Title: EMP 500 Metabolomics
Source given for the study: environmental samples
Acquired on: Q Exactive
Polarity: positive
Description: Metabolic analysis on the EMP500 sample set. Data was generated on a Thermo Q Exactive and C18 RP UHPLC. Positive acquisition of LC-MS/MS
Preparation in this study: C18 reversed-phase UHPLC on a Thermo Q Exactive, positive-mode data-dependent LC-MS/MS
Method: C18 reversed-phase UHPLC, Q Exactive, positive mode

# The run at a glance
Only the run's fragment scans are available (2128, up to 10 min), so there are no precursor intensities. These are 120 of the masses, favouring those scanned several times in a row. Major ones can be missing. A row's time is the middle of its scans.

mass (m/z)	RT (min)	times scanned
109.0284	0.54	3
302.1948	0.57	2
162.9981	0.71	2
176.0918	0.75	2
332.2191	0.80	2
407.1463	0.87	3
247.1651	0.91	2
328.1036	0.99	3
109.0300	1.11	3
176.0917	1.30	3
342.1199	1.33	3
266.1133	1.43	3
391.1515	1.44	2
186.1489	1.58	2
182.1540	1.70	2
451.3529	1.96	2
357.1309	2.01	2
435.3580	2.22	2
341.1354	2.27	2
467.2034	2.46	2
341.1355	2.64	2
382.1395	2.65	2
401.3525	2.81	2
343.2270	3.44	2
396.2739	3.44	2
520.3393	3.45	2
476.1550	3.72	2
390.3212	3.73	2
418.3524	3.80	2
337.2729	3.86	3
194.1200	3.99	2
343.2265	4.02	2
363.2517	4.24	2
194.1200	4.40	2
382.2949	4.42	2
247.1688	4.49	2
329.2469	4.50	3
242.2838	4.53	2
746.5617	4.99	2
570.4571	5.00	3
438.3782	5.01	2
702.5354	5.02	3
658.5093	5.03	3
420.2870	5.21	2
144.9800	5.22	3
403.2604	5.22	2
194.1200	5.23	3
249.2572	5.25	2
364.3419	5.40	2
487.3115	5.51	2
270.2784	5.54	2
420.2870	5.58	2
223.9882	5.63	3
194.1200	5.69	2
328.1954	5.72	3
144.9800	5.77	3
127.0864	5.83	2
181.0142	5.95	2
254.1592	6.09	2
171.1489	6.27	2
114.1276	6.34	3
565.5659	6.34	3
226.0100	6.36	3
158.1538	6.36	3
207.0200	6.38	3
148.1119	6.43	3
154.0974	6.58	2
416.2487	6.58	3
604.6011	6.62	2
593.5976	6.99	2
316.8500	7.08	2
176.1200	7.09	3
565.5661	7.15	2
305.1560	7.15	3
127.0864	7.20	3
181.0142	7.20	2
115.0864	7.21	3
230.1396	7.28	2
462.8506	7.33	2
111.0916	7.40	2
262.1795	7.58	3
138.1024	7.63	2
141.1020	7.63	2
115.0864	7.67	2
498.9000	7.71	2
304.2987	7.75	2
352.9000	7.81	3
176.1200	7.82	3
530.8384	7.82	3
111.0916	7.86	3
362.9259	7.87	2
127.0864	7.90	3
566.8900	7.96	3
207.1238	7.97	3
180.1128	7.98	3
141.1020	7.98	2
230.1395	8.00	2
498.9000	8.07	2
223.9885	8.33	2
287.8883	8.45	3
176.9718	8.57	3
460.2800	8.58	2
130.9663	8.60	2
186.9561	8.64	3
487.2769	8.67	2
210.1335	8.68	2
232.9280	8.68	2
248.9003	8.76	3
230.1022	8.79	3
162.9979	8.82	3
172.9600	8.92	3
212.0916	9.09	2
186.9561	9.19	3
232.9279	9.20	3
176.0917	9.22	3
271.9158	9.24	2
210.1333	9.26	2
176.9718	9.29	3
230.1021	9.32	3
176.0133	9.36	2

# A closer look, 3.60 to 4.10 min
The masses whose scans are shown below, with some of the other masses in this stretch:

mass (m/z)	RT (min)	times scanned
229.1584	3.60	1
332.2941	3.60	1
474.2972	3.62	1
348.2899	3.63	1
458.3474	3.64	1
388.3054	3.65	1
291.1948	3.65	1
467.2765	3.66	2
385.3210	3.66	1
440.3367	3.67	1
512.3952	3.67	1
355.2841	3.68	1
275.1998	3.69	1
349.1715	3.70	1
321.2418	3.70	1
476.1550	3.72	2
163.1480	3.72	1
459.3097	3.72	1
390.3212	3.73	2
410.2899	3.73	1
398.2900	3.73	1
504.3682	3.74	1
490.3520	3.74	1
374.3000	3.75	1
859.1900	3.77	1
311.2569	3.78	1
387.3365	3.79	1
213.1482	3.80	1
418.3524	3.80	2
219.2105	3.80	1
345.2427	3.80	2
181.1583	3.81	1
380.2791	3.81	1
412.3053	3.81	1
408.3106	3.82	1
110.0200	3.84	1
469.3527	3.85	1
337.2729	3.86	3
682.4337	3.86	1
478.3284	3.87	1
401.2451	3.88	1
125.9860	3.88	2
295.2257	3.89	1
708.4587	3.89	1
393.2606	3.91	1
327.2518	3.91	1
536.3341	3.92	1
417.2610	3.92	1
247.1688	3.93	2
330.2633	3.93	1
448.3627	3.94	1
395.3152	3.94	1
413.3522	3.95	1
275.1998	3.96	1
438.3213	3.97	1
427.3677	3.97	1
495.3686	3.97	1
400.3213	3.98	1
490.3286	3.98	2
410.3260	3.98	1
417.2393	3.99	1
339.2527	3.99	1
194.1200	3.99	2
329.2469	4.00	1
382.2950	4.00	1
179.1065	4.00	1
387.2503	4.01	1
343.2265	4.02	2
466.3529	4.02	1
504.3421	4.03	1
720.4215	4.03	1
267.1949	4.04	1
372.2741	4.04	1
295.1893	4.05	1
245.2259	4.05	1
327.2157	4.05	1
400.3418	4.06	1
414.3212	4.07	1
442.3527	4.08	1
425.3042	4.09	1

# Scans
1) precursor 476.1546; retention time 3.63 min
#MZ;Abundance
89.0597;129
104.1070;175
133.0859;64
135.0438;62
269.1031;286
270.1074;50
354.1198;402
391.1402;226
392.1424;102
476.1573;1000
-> [M+H]+ of C24H21N5O6; a weak lead is clathridine B, CN1C(=O)NC(=Nc2nc(Cc3ccc4c(c3)OCO4)c(Cc3ccc4c(c3)OCO4)n2C)C1=O or something close to it.
Annotated peaks:
m/z 476.1573 precursor
m/z 391.1402 C21H19N4O4+
m/z 354.1198 C17H16N5O4+
m/z 135.0438 C8H7O2+
Ranked candidates for C24H21N5O6 [M+H]+:
clathridine B, CN1C(=O)NC(=Nc2nc(Cc3ccc4c(c3)OCO4)c(Cc3ccc4c(c3)OCO4)n2C)C1=O: 0.50
CN1C(=O)C(=Nc2nc(Cc3ccc4c(c3)OCO4)c(-c3ccc4c(c3)OCO4)n2C)N(C)C1=O (in silico): 0.03
none of these: 0.47

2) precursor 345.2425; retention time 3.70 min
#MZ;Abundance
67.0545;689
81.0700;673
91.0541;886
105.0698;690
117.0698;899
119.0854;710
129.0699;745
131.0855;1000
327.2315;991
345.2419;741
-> Composition C22H33O3+; not identified further.
Annotated peaks:
m/z 345.2419 precursor
m/z 327.2315 C22H31O2+
m/z 131.0855 C10H11+
m/z 129.0699 C10H9+
m/z 119.0854 C9H11+
m/z 117.0698 C9H9+
m/z 105.0698 C8H9+
m/z 91.0541 C7H7+
m/z 81.0700 C6H9+
m/z 67.0545 C5H7+

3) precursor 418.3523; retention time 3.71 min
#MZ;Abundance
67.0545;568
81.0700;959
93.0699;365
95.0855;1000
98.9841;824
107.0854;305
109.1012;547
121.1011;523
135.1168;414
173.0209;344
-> By mass alone: 135.1168 C10H15+, 121.1011 C9H13+, 109.1012 C8H13+, 107.0854 C8H11+, 95.0855 C7H11+, 93.0699 C7H9+, 81.0700 C6H9+, 67.0545 C5H7+. No formula scored well. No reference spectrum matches.

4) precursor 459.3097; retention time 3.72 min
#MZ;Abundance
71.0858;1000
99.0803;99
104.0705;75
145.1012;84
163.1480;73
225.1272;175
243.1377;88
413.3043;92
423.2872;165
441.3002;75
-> Composition C28H43O5+; not identified further.
Annotated peaks:
m/z 441.3002 C28H41O4+
m/z 413.3043 C27H41O3+
m/z 243.1377 C16H19O2+
m/z 225.1272 C16H17O+
m/z 163.1480 C12H19+
m/z 145.1012 C11H13+
m/z 99.0803 C6H11O+
m/z 71.0858 C5H11+

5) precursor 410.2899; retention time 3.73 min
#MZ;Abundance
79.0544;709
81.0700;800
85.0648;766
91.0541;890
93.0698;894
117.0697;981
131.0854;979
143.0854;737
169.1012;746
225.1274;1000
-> Composition C23H40NO5+; not identified further.
Annotated peaks:
m/z 225.1274 C16H17O+
m/z 169.1012 C13H13+
m/z 143.0854 C11H11+
m/z 131.0854 C10H11+
m/z 117.0697 C9H9+
m/z 93.0698 C7H9+
m/z 91.0541 C7H7+
m/z 85.0648 C5H9O+
m/z 81.0700 C6H9+
m/z 79.0544 C6H7+

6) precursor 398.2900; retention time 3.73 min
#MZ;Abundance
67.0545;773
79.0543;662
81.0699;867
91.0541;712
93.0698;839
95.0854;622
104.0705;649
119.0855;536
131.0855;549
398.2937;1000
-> Composition C22H40NO5+; not identified further.
Annotated peaks:
m/z 398.2937 precursor
m/z 131.0855 C10H11+
m/z 119.0855 C9H11+
m/z 95.0854 C7H11+
m/z 93.0698 C7H9+
m/z 91.0541 C7H7+
m/z 81.0699 C6H9+
m/z 79.0543 C6H7+
m/z 67.0545 C5H7+

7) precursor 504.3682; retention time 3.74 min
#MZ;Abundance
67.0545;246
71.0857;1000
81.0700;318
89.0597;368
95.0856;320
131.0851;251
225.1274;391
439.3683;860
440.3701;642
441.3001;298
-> Ion formula probably C30H50NO5+.
Annotated peaks:
m/z 441.3001 C28H41O4+
m/z 225.1274 C16H17O+
m/z 131.0851 C10H11+
m/z 95.0856 C7H11+
m/z 81.0700 C6H9+
m/z 71.0857 C5H11+
m/z 67.0545 C5H7+

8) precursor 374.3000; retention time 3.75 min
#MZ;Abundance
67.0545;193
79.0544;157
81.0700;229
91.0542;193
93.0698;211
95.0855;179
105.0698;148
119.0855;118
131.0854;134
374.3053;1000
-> By mass alone: 131.0854 C10H11+, 119.0855 C9H11+, 105.0698 C8H9+, 95.0855 C7H11+, 93.0698 C7H9+, 91.0542 C7H7+, 81.0700 C6H9+, 79.0544 C6H7+, 67.0545 C5H7+. Possible markers: 91.0542 (benzyl or tropylium). Ranked ion formulas (unconfirmed): C19H40N3O4+ 0.14. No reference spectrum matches.

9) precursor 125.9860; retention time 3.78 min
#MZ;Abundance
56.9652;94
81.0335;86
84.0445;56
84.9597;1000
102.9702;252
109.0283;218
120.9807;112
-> Reads as calcium adduct ion (CaC3H4NO2+).

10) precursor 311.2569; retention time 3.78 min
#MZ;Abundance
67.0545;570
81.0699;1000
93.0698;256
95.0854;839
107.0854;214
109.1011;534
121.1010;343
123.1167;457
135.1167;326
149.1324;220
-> Composition C19H35O3+; not identified further.
Annotated peaks:
m/z 149.1324 C11H17+
m/z 135.1167 C10H15+
m/z 123.1167 C9H15+
m/z 121.1010 C9H13+
m/z 109.1011 C8H13+
m/z 107.0854 C8H11+
m/z 95.0854 C7H11+
m/z 93.0698 C7H9+
m/z 81.0699 C6H9+
m/z 67.0545 C5H7+

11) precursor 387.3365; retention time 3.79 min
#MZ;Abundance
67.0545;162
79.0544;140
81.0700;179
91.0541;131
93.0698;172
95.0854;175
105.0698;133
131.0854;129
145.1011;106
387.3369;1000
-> Ranked ion formulas (unconfirmed): C25H43N2O+ 0.72. The first would be C25H42N2O as [M+H]+. If C25H43N2O+: fragment formulas: 145.1011 C11H13+, 131.0854 C10H11+, 105.0698 C8H9+, 95.0854 C7H11+, 93.0698 C7H9+, 91.0541 C7H7+, 81.0700 C6H9+, 79.0544 C6H7+, 67.0545 C5H7+. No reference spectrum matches.

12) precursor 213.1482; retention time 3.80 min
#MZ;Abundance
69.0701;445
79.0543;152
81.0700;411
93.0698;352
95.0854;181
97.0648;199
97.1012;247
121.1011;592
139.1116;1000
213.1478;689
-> Composition C12H21O3+; not identified further.
Annotated peaks:
m/z 213.1478 precursor
m/z 139.1116 C9H15O+
m/z 121.1011 C9H13+
m/z 97.1012 C7H13+
m/z 97.0648 C6H9O+
m/z 95.0854 C7H11+
m/z 93.0698 C7H9+
m/z 81.0700 C6H9+
m/z 79.0543 C6H7+
m/z 69.0701 C5H9+

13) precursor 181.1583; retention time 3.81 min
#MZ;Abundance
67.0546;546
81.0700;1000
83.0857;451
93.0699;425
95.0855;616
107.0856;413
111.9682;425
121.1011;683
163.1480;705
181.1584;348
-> Composition C12H21O+; not identified further.
Annotated peaks:
m/z 181.1584 precursor
m/z 163.1480 C12H19+
m/z 121.1011 C9H13+
m/z 107.0856 C8H11+
m/z 95.0855 C7H11+
m/z 93.0699 C7H9+
m/z 83.0857 C6H11+
m/z 81.0700 C6H9+
m/z 67.0546 C5H7+

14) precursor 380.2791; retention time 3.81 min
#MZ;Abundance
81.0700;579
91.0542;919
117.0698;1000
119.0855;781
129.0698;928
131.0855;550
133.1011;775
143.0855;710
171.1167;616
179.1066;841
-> Ion C22H38NO4+, likely [M+NH4]+ of C22H34O4; structure open.
Annotated peaks:
m/z 179.1066 C11H15O2+
m/z 171.1167 C13H15+
m/z 143.0855 C11H11+
m/z 133.1011 C10H13+
m/z 131.0855 C10H11+
m/z 129.0698 C10H9+
m/z 119.0855 C9H11+
m/z 117.0698 C9H9+
m/z 91.0542 C7H7+
m/z 81.0700 C6H9+

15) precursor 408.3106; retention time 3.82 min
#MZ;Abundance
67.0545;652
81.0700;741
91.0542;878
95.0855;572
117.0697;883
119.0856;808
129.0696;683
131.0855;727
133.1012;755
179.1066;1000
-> Composition C24H42NO4+; not identified further.
Annotated peaks:
m/z 179.1066 C11H15O2+
m/z 133.1012 C10H13+
m/z 131.0855 C10H11+
m/z 129.0696 C10H9+
m/z 119.0856 C9H11+
m/z 117.0697 C9H9+
m/z 95.0855 C7H11+
m/z 91.0542 C7H7+
m/z 81.0700 C6H9+
m/z 67.0545 C5H7+

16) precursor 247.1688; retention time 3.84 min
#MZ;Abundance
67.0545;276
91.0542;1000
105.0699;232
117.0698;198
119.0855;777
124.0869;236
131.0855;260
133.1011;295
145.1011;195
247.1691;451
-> Composition C16H23O2+; not identified further.
Annotated peaks:
m/z 247.1691 precursor
m/z 145.1011 C11H13+
m/z 133.1011 C10H13+
m/z 131.0855 C10H11+
m/z 119.0855 C9H11+
m/z 117.0698 C9H9+
m/z 105.0699 C8H9+
m/z 91.0542 C7H7+
m/z 67.0545 C5H7+

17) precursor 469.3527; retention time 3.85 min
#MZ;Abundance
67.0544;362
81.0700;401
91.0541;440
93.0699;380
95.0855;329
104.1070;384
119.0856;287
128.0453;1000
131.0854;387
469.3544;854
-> By mass alone: 131.0854 C10H11+, 119.0856 C9H11+, 104.1070 C5H14NO+, 95.0855 C7H11+, 93.0699 C7H9+, 91.0541 C7H7+, 81.0700 C6H9+, 67.0544 C5H7+. Possible markers: 104.1070 (choline), 91.0541 (benzyl or tropylium). Ranked ion formulas (unconfirmed): C28H45N4O2+ 0.20. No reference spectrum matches.

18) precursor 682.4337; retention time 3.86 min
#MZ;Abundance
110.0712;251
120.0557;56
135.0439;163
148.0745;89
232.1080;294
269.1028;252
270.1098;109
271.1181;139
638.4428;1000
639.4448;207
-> Neutral losses: CO2 to 638.4428. By mass alone: 120.0557 C6H6N3+, 110.0712 C5H8N3+. Possible markers: 110.0712 (histidine immonium). No formula scored well. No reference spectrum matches.

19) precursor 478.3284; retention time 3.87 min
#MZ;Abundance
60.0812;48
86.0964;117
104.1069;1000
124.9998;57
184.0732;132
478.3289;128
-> Likely the lipid LPC O-16:2 (C24H48NO6P, [M+H]+).
Annotated peaks:
m/z 478.3289 precursor
m/z 184.0732 C5H15NO4P+
m/z 124.9998 C2H6O4P+
m/z 104.1069 C5H14NO+
m/z 86.0964 C5H12N+
m/z 60.0812 C3H10N+

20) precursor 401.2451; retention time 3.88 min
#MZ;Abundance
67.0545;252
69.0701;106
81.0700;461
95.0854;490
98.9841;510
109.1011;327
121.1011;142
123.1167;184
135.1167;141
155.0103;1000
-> Ion C21H38O5P+, likely [M+H]+ of C21H37O5P; structure open.
Annotated peaks:
m/z 155.0103 C3H8O5P+
m/z 135.1167 C10H15+
m/z 123.1167 C9H15+
m/z 121.1011 C9H13+
m/z 109.1011 C8H13+
m/z 98.9841 H4O4P+
m/z 95.0854 C7H11+
m/z 81.0700 C6H9+
m/z 69.0701 C5H9+
m/z 67.0545 C5H7+
Ranked candidates for C21H37O5P [M+H]+:
CCC=CCC=CCC=CCCCCCCCCOCC1COP(=O)(O)O1 (in silico): 0.16
none of these: 0.84

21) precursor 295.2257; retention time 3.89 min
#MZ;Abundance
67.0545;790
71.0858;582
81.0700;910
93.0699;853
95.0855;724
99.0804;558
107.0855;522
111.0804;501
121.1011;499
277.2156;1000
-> Composition C18H31O3+; not identified further.
Annotated peaks:
m/z 277.2156 C18H29O2+
m/z 121.1011 C9H13+
m/z 111.0804 C7H11O+
m/z 107.0855 C8H11+
m/z 99.0804 C6H11O+
m/z 95.0855 C7H11+
m/z 93.0699 C7H9+
m/z 81.0700 C6H9+
m/z 71.0858 C5H11+
m/z 67.0545 C5H7+

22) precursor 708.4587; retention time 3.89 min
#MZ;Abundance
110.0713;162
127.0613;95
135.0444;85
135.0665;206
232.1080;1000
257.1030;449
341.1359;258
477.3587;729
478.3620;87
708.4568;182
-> By mass alone: 135.0665 C6H7N4+, 110.0713 C5H8N3+. Possible markers: 110.0713 (histidine immonium). No formula scored well. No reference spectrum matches.

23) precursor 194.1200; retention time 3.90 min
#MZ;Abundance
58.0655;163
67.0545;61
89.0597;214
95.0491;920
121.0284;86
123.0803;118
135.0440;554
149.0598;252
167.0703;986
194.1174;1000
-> Ion C11H16NO2+, likely [M+H]+ of C11H15NO2; structure open.
Annotated peaks:
m/z 194.1174 precursor
m/z 149.0598 C9H9O2+
m/z 135.0440 C8H7O2+
m/z 123.0803 C8H11O+
m/z 121.0284 C7H5O2+
m/z 95.0491 C6H7O+
m/z 67.0545 C5H7+
m/z 58.0655 C3H8N+

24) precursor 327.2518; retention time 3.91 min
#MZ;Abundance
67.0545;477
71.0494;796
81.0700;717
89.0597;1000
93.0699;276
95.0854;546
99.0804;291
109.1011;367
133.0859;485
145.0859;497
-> Ion C19H35O4+, likely [M+H]+ of C19H34O4; structure open.
Annotated peaks:
m/z 145.0859 C7H13O3+
m/z 109.1011 C8H13+
m/z 99.0804 C6H11O+
m/z 95.0854 C7H11+
m/z 93.0699 C7H9+
m/z 81.0700 C6H9+
m/z 71.0494 C4H7O+
m/z 67.0545 C5H7+

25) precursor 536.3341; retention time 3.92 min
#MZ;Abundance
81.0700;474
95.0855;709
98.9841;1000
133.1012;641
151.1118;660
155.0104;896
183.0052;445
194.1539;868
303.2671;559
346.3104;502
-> [M+H]+ of C26H50NO8P; a weak lead is CCCCCCC=CCCCCCCCCCC(=O)NCCOP(=O)(O)OCC(O)COC(=O)CC or something close to it.
Annotated peaks:
m/z 346.3104 C23H40NO+
m/z 303.2671 C21H35O+
m/z 194.1539 C12H20NO+
m/z 183.0052 C4H8O6P+
m/z 155.0104 C3H8O5P+
m/z 151.1118 C10H15O+
m/z 133.1012 C10H13+
m/z 98.9841 H4O4P+
m/z 95.0855 C7H11+
m/z 81.0700 C6H9+

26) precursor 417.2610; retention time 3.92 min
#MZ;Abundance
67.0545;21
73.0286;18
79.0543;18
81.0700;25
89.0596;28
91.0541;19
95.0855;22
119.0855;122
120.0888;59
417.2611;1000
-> Ion formula probably C23H38NaO5+.
Annotated peaks:
m/z 417.2611 precursor
m/z 119.0855 C9H11+
m/z 95.0855 C7H11+
m/z 91.0541 C7H7+
m/z 81.0700 C6H9+
m/z 79.0543 C6H7+
m/z 73.0286 C3H5O2+
m/z 67.0545 C5H7+

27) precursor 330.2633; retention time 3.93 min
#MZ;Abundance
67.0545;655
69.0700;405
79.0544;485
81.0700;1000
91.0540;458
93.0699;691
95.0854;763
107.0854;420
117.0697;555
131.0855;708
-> Ion C18H36NO4+, likely [M+H]+ of C18H35NO4; structure open. Class: Carboxylic acids and derivatives.
Annotated peaks:
m/z 131.0855 C10H11+
m/z 117.0697 C9H9+
m/z 107.0854 C8H11+
m/z 95.0854 C7H11+
m/z 93.0699 C7H9+
m/z 91.0540 C7H7+
m/z 81.0700 C6H9+
m/z 79.0544 C6H7+
m/z 69.0700 C5H9+
m/z 67.0545 C5H7+

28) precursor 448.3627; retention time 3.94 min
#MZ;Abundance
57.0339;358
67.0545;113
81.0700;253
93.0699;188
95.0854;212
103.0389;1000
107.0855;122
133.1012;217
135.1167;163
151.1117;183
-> Ranked ion formulas (unconfirmed): C24H50NO6+ 0.82. The first would be C24H46O6 as [M+NH4]+. If C24H50NO6+: peaks explained: 151.1117 C10H15O+, 135.1167 C10H15+, 133.1012 C10H13+, 107.0855 C8H11+, 103.0389 C4H7O3+, 95.0854 C7H11+, 93.0699 C7H9+, 81.0700 C6H9+, 67.0545 C5H7+, 57.0339 C3H5O+. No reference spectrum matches.

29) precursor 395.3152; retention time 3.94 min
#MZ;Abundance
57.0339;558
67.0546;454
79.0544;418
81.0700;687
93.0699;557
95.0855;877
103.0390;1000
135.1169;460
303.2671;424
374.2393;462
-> Ion formula probably C24H43O4+.
Annotated peaks:
m/z 303.2671 C21H35O+
m/z 135.1169 C10H15+
m/z 103.0390 C4H7O3+
m/z 95.0855 C7H11+
m/z 93.0699 C7H9+
m/z 81.0700 C6H9+
m/z 79.0544 C6H7+
m/z 67.0546 C5H7+
m/z 57.0339 C3H5O+

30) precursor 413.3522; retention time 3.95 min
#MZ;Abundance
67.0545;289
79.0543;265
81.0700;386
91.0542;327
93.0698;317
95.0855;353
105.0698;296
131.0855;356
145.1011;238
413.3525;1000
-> Ranked ion formulas (unconfirmed): C27H45N2O+ 0.68. The first would be C27H44N2O as [M+H]+. If C27H45N2O+: assigned product ions: 145.1011 C11H13+, 131.0855 C10H11+, 105.0698 C8H9+, 95.0855 C7H11+, 93.0698 C7H9+, 91.0542 C7H7+, 81.0700 C6H9+, 79.0543 C6H7+, 67.0545 C5H7+. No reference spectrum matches.

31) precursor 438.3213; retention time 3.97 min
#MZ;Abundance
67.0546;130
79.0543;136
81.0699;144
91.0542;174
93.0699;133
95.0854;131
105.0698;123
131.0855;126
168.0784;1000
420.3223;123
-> Ion formula probably C25H44NO5+.
Annotated peaks:
m/z 168.0784 C9H12O3+•
m/z 131.0855 C10H11+
m/z 105.0698 C8H9+
m/z 95.0854 C7H11+
m/z 93.0699 C7H9+
m/z 91.0542 C7H7+
m/z 81.0699 C6H9+
m/z 79.0543 C6H7+
m/z 67.0546 C5H7+

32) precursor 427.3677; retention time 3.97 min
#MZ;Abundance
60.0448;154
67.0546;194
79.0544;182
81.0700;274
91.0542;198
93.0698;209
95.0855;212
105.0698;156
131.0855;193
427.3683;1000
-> Ranked ion formulas (unconfirmed): C28H47N2O+ 0.71. The first would be C28H46N2O as [M+H]+. If C28H47N2O+: assigned ions: 131.0855 C10H11+, 105.0698 C8H9+, 95.0855 C7H11+, 93.0698 C7H9+, 91.0542 C7H7+, 81.0700 C6H9+, 79.0544 C6H7+, 67.0546 C5H7+, 60.0448 C2H6NO+. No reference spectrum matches.

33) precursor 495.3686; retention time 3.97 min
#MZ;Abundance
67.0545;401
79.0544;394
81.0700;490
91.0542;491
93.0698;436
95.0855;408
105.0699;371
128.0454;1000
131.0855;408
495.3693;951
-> Ranked ion formulas (unconfirmed): C30H47N4O2+ 0.80. The first would be C30H46N4O2 as [M+H]+. If C30H47N4O2+: fragment formulas: 131.0855 C10H11+, 128.0454 C4H6N3O2+, 105.0699 C8H9+, 95.0855 C7H11+, 93.0698 C7H9+, 91.0542 C7H7+, 81.0700 C6H9+, 79.0544 C6H7+, 67.0545 C5H7+. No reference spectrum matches.

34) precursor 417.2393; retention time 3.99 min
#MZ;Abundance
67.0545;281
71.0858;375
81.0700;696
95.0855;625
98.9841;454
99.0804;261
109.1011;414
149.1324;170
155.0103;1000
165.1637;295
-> Ion formula probably C21H38O6P+.
Annotated peaks:
m/z 165.1637 C12H21+
m/z 155.0103 C3H8O5P+
m/z 149.1324 C11H17+
m/z 109.1011 C8H13+
m/z 99.0804 C6H11O+
m/z 98.9841 H4O4P+
m/z 95.0855 C7H11+
m/z 81.0700 C6H9+
m/z 71.0858 C5H11+
m/z 67.0545 C5H7+
Ranked candidates for C21H37O6P [M+H]+:
CPA(18:2(9Z,12Z)/0:0), CCCCCC=CCC=CCCCCCCCC(=O)OCC1COP(=O)(O)O1: 0.30
none of these: 0.70

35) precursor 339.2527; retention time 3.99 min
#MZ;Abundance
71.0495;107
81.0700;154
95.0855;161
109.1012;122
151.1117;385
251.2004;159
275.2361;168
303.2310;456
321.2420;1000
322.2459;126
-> Ion C20H35O4+, likely [M+H]+ of C20H34O4; structure open.
Annotated peaks:
m/z 321.2420 C20H33O3+
m/z 303.2310 C20H31O2+
m/z 275.2361 C19H31O+
m/z 251.2004 C16H27O2+
m/z 151.1117 C10H15O+
m/z 109.1012 C8H13+
m/z 95.0855 C7H11+
m/z 81.0700 C6H9+
m/z 71.0495 C4H7O+

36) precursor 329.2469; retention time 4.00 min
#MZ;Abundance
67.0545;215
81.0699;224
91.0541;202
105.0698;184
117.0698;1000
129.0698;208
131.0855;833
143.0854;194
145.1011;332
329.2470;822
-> Composition C22H33O2+; not identified further.
Annotated peaks:
m/z 329.2470 precursor
m/z 145.1011 C11H13+
m/z 143.0854 C11H11+
m/z 131.0855 C10H11+
m/z 129.0698 C10H9+
m/z 117.0698 C9H9+
m/z 105.0698 C8H9+
m/z 91.0541 C7H7+
m/z 81.0699 C6H9+
m/z 67.0545 C5H7+

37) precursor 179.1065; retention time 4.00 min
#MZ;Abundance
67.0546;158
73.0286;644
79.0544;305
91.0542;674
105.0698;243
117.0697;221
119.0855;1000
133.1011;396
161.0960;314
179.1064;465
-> Composition C11H15O2+; not identified further.
Annotated peaks:
m/z 179.1064 precursor
m/z 161.0960 C11H13O+
m/z 133.1011 C10H13+
m/z 119.0855 C9H11+
m/z 117.0697 C9H9+
m/z 105.0698 C8H9+
m/z 91.0542 C7H7+
m/z 79.0544 C6H7+
m/z 73.0286 C3H5O2+
m/z 67.0546 C5H7+

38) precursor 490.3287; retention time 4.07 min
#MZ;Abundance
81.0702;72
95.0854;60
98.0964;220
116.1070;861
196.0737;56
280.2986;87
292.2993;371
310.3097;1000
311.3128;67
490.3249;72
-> Ranked ion formulas (unconfirmed): C25H49NO6P+ 0.73. The first would be C25H48NO6P as [M+H]+. If C25H49NO6P+: fragment formulas: 310.3097 C20H40NO+, 292.2993 C20H38N+, 280.2986 C19H38N+, 196.0737 C6H15NO4P+, 116.1070 C6H14NO+, 98.0964 C6H12N+, 95.0854 C7H11+, 81.0702 C6H9+. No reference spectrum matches.

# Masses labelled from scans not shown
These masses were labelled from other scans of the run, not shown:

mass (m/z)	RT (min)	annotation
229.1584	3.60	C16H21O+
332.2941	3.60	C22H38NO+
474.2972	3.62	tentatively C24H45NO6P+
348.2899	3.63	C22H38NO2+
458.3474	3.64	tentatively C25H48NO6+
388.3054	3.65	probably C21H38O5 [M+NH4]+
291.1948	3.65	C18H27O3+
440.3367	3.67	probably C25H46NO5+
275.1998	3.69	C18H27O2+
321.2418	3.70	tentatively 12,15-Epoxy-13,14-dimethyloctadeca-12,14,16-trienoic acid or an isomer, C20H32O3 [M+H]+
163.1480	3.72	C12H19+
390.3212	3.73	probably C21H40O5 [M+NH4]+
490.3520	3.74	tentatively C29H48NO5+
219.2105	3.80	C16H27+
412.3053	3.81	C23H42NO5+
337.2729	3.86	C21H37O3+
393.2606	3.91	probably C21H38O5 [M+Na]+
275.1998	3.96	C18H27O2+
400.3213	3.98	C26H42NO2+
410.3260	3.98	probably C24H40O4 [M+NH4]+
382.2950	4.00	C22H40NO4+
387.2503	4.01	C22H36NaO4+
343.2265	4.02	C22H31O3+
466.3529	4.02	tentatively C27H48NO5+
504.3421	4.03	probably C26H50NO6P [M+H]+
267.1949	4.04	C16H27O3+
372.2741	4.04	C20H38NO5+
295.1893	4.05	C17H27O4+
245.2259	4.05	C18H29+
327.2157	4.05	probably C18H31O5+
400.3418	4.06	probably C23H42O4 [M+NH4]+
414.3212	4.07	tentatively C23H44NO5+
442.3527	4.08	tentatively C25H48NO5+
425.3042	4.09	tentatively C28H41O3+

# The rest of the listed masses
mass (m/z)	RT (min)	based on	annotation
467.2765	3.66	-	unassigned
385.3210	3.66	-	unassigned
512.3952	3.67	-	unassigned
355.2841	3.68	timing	probably [M+H-H2O]+ of the molecule that gives 390.3212 (C21H40O5)
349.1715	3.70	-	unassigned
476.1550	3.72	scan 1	tentatively clathridine B or an isomer, C24H21N5O6 [M+H]+
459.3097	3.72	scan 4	C28H43O5+
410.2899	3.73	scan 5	C23H40NO5+
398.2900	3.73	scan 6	C22H40NO5+
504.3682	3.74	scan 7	tentatively C30H50NO5+
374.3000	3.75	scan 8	unassigned
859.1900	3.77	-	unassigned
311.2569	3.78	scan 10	C19H35O3+
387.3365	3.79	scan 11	unassigned
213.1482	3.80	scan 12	C12H21O3+
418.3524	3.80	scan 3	unassigned
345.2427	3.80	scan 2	C22H33O3+
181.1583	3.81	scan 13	C12H21O+
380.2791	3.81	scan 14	probably C22H34O4 [M+NH4]+
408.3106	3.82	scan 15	C24H42NO4+
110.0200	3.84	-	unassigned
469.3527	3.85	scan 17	unassigned
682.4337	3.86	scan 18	unassigned
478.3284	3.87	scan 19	likely LPC O-16:2, C24H48NO6P [M+H]+
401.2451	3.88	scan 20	probably C21H37O5P [M+H]+
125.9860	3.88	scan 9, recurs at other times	probably a calcium adduct ion (perhaps background, or a peak's tail)
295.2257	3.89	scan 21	C18H31O3+
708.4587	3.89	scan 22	unassigned
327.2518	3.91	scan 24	probably C19H34O4 [M+H]+
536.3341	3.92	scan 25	tentatively CCCCCCC=CCCCCCCCCCC(=O)NCCOP(=O)(O)OCC(O)COC(=O)CC or an isomer, C26H50NO8P [M+H]+
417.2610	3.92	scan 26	tentatively C23H38NaO5+
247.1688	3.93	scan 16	C16H23O2+
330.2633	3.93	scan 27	probably C18H35NO4 [M+H]+
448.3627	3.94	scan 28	unassigned
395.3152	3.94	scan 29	tentatively C24H43O4+
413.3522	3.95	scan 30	unassigned
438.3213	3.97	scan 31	tentatively C25H44NO5+
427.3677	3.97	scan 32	unassigned
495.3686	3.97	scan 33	unassigned
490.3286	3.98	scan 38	unassigned
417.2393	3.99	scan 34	tentatively C21H38O6P+
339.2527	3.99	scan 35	probably C20H34O4 [M+H]+
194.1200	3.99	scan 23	probably C11H15NO2 [M+H]+
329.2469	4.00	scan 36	C22H33O2+
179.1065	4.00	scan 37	C11H15O2+
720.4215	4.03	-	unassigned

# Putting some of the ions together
- At 3.73 min, 2 masses probably come from one molecule, C21H40O5: 390.3212 [M+NH4]+ and 355.2841 [M+H-H2O]+.